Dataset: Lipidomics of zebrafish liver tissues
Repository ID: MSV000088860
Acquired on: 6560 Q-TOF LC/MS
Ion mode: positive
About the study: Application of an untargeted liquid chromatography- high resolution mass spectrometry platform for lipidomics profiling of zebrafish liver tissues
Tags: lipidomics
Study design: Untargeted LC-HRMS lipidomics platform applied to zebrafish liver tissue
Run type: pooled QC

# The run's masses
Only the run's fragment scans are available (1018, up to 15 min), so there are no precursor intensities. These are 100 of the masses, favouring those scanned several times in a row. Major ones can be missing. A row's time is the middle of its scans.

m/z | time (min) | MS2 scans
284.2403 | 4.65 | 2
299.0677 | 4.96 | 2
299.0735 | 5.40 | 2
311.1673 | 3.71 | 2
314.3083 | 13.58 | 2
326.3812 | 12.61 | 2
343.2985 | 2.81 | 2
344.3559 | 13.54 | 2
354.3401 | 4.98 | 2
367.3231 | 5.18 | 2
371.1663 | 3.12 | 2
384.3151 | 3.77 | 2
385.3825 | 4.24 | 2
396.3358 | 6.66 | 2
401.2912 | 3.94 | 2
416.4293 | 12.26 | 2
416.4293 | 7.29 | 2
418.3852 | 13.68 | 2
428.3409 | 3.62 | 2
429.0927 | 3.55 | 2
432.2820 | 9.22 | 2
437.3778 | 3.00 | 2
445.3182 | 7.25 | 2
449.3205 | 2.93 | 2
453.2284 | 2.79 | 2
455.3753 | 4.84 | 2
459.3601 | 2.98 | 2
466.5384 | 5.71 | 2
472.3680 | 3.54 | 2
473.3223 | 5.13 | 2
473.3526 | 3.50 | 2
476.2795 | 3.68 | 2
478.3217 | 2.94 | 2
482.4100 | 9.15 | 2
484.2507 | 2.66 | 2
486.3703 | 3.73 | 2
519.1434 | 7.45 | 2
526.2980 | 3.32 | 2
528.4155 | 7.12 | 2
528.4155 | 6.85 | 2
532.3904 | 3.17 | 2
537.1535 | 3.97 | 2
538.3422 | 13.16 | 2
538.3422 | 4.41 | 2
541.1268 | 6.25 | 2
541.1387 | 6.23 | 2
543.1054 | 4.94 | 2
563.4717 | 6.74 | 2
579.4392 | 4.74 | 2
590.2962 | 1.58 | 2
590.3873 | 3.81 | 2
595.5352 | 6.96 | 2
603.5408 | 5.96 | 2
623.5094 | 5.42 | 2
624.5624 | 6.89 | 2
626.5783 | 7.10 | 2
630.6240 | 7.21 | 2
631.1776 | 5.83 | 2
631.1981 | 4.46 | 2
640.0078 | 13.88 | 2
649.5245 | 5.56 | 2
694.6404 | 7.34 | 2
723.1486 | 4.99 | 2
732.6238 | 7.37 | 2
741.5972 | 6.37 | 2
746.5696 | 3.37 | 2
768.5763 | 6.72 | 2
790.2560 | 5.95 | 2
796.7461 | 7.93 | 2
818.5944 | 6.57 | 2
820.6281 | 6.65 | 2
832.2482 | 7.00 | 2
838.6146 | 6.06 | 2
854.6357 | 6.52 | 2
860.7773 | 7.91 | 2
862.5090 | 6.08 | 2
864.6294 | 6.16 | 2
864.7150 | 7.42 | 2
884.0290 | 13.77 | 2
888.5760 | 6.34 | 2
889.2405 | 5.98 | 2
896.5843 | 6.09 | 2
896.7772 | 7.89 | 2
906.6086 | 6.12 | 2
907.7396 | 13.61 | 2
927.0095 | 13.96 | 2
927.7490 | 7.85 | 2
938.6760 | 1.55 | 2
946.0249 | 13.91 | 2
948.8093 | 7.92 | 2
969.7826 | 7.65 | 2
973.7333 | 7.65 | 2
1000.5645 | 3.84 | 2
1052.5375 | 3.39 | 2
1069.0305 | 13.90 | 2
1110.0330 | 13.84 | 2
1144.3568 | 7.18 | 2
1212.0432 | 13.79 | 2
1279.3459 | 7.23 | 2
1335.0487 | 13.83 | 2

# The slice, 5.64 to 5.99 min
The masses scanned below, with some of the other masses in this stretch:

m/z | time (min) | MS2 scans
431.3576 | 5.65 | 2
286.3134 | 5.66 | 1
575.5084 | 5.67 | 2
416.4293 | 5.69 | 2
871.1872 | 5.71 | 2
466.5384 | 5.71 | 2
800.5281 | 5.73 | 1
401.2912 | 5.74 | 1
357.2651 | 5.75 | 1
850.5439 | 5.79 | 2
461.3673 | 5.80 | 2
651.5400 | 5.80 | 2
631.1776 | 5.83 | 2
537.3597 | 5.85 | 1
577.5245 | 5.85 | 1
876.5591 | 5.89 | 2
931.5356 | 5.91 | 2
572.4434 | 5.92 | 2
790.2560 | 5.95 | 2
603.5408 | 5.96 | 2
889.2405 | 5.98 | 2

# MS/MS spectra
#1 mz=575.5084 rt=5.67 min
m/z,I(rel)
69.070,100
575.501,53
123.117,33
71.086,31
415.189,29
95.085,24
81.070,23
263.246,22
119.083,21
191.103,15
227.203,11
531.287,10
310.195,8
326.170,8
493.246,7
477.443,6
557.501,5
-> Best ion formula, uncertain: C37H67O4+. This scan alone may not settle the call.
Annotated peaks: m/z 69.070 C5H9+; m/z 71.086 C5H11+; m/z 81.070 C6H9+; m/z 95.085 C7H11+; m/z 123.117 C9H15+; m/z 477.443 C35H57+; m/z 575.501 C37H67O4+ precursor

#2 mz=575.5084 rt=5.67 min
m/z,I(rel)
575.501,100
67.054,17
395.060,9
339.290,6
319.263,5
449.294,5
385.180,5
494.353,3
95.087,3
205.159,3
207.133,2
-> Best ion formula, uncertain: C37H67O4+. This scan alone may not settle the call.
Annotated peaks: m/z 67.054 C5H7+; m/z 205.159 C14H21O+; m/z 319.263 C21H35O2+; m/z 339.290 C21H39O3+; m/z 575.501 C37H67O4+ precursor

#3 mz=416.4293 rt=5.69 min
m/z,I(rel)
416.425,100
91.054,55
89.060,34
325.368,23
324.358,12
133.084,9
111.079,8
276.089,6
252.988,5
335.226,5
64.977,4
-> Best ion formula, uncertain: C29H54N+.
Possible structures (probability): benzyl-icosyl-dimethylazanium, CCCCCCCCCCCCCCCCCCCC[N+](C)(C)Cc1ccccc1 as [M]+, p=10%; N-benzyldocosan-1-amine, CCCCCCCCCCCCCCCCCCCCCCNCc1ccccc1 as [M+H]+, p=8%; N-benzyl-20-methylhenicosan-1-amine, CC(C)CCCCCCCCCCCCCCCCCCCNCc1ccccc1 as [M+H]+, p=6%; N-benzyl-N-undecylundecan-1-amine, CCCCCCCCCCCN(CCCCCCCCCCC)Cc1ccccc1 as [M+H]+, p=3%; none of these, p=73%
Annotated peaks: m/z 91.054 C7H7+; m/z 416.425 C29H54N+ precursor

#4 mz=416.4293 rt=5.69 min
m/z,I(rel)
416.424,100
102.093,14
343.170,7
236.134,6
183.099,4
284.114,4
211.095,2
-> Best ion formula, uncertain: C29H54N+. This scan alone may not settle the call.

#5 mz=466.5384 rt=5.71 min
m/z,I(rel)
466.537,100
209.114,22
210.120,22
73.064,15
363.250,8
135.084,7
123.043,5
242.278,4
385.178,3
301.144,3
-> Ion formula C32H68N+; adduct and structure open. This scan alone may not settle the call.

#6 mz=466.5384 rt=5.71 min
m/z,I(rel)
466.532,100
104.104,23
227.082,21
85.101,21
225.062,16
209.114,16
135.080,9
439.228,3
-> Ion formula C32H68N+; adduct and structure open. This scan alone may not settle the call.

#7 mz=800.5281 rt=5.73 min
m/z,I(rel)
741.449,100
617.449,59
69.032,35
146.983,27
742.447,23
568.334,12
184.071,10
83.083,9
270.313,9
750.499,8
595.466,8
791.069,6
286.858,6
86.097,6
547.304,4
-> A weak lead: PC 36:6, C44H76NO8P, [M+Na]+.
Annotated peaks: m/z 69.032 C2H6NaO+; m/z 86.097 C5H12N+; m/z 146.983 C2H5NaO4P+; m/z 568.334 C28H52NNaO7P+; m/z 741.449 C41H67NaO8P+ (loss of C3H9N); m/z 750.499 C40H74NNaO8P+ (loss of C4H2)

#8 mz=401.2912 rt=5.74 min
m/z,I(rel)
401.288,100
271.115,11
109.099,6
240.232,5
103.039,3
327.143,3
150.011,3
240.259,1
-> Best ion formula, uncertain: C20H42NaO6+. Another ion of the same compound would help confirm this.

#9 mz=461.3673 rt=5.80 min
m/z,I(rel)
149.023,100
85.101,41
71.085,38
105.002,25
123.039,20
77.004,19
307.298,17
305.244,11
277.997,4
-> Ion C29H49O4+, likely [M+H]+ of C29H48O4; structure open. Likely class: Steroids and steroid derivatives.
Possible structures for C29H48O4 [M+H]+ (probability): 1-O-decyl 2-O-undecyl benzene-1,2-dicarboxylate, CCCCCCCCCCCOC(=O)c1ccccc1C(=O)OCCCCCCCCCC, p=29%; CC(CCC(=O)OC(C)(C)C)C1CCC2C3CCC4CC(OC=O)CCC4(C)C3CCC12C, p=5%; COC(=O)CCCCC(C)C1CCC2C3CCC4CC(OC(C)=O)CCC4(C)C3CCC12C, p=4%; none of these, p=62%
Annotated peaks: m/z 71.085 C5H11+; m/z 85.101 C6H13+; m/z 149.023 C8H5O3+; m/z 307.298 C21H39O+

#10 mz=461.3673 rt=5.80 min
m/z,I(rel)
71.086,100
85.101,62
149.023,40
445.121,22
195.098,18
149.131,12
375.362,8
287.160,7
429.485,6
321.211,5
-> Ion C29H49O4+, likely [M+H]+ of C29H48O4; structure open.
Possible structures for C29H48O4 [M+H]+ (probability): CC(C)CCCCCCCCCCOC(=O)c1ccccc1C(=O)OCCCCCC(C)C, p=16%; 1-O-decyl 2-O-undecyl benzene-1,2-dicarboxylate, CCCCCCCCCCCOC(=O)c1ccccc1C(=O)OCCCCCCCCCC, p=10%; CC(C)CCCCCCCCOC(=O)c1ccccc1C(=O)OCCCCCCCC(C)C, p=6%; 2-(18-methylicosoxycarbonyl)benzoic acid, CCC(C)CCCCCCCCCCCCCCCCCOC(=O)c1ccccc1C(=O)O, p=5%; 1-O-decyl 2-O-(9-methyldecyl) benzene-1,2-dicarboxylate, CCCCCCCCCCOC(=O)c1ccccc1C(=O)OCCCCCCCCC(C)C, p=4%; none of these, p=59%
Annotated peaks: m/z 71.086 C5H11+; m/z 85.101 C6H13+; m/z 149.023 C8H5O3+; m/z 375.362 C26H47O+ (loss of C3H2O3)

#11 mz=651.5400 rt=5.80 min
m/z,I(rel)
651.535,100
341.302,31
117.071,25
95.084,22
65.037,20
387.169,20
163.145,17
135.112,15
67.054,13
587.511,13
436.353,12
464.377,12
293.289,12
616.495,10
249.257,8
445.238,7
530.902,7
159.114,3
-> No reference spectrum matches. Formula: undetermined. Mass differences fit H2O + NH3 to 616.495. Low-mass fragments fit 135.112 C5H15N2O2+, 67.054 C5H7+.

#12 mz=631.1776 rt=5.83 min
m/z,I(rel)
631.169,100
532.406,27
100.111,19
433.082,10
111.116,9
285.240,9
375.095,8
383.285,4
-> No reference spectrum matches. Formula: undetermined. Low-mass fragments fit 111.116 C8H15+, 100.111 C6H14N+.

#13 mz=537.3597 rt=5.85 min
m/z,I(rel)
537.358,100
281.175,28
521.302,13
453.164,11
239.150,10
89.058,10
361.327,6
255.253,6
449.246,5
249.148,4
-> Best ion formula, uncertain: C29H54KO6+. Another ion of the same compound would help confirm this.

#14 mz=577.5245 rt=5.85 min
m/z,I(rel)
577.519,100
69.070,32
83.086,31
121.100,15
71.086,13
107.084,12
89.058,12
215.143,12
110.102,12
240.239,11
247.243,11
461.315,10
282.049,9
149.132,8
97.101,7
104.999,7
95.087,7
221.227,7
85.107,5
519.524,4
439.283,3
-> Best ion formula, uncertain: C37H69O4+.
Annotated peaks: m/z 69.070 C5H9+; m/z 71.086 C5H11+; m/z 83.086 C6H11+; m/z 97.101 C7H13+; m/z 121.100 C9H13+; m/z 149.132 C11H17+; m/z 215.143 C15H19O+; m/z 221.227 C16H29+; m/z 247.243 C18H31+; m/z 577.519 C37H69O4+ precursor

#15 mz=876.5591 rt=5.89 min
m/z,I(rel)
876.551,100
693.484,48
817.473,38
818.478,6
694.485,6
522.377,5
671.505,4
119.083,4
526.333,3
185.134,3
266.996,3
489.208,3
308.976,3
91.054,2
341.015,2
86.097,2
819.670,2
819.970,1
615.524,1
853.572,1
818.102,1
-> Best ion formula, uncertain: C50H80NNaO8P+. This scan alone may not settle the call.
Annotated peaks: m/z 91.054 C7H7+; m/z 308.976 C10H7NaO8P+; m/z 817.473 C47H71NaO8P+ (loss of C3H9N); m/z 876.551 C50H80NNaO8P+ precursor

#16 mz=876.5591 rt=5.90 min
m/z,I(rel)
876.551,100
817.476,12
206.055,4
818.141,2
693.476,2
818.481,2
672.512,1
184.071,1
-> Best ion formula, uncertain: C50H80NNaO8P+.
Annotated peaks: m/z 206.055 C5H14NNaO4P+; m/z 817.476 C47H71NaO8P+ (loss of C3H9N); m/z 876.551 C50H80NNaO8P+ precursor

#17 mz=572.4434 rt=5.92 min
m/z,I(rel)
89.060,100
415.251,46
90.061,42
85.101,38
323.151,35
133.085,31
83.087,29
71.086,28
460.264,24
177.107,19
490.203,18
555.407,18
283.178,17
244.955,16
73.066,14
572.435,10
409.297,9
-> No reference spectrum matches. Formula: undetermined. Low-mass fragments fit 89.060 C4H9O2+, 85.101 C6H13+, 71.086 C5H11+. Commonly read as 89.060 (polyethylene glycol unit), though other structures fit.

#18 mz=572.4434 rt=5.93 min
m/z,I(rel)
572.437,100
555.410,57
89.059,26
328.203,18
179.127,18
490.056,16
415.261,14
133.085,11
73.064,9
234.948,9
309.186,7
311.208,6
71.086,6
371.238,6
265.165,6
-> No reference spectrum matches. Formula: undetermined. Mass differences fit NH3 to 555.410. Low-mass fragments fit 89.059 C4H9O2+, 71.086 C5H11+. Commonly read as 89.059 (polyethylene glycol unit), though other structures fit.

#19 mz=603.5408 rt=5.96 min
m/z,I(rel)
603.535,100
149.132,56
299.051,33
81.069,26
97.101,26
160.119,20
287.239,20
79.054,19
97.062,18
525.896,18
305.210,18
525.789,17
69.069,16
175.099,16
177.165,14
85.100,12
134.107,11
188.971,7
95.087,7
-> Best ion formula, uncertain: C39H71O4+.

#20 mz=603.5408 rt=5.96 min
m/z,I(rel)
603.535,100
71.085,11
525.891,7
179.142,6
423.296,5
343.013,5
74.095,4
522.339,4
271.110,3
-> Best ion formula, uncertain: C39H71O4+. This scan alone may not settle the call.

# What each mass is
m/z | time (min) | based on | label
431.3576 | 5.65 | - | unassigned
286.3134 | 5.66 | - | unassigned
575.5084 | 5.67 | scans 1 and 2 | tentatively C37H67O4+
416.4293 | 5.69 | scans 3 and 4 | tentatively C29H54N+
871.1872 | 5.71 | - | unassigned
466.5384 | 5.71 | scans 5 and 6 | probably C32H68N+
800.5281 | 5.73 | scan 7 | tentatively PC 36:6, C44H76NO8P [M+Na]+
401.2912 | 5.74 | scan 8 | tentatively C20H42NaO6+
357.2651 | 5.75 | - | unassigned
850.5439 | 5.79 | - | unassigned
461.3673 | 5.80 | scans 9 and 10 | probably C29H48O4 [M+H]+
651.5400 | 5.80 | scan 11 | unassigned
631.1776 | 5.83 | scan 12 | unassigned
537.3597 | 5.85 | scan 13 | tentatively C29H54KO6+
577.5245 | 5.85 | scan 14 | tentatively C37H69O4+
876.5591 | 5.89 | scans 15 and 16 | tentatively C50H80NNaO8P+
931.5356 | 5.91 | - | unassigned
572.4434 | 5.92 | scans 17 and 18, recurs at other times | unassigned (perhaps background, or a peak's tail)
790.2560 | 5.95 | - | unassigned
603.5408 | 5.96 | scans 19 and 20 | tentatively C39H71O4+
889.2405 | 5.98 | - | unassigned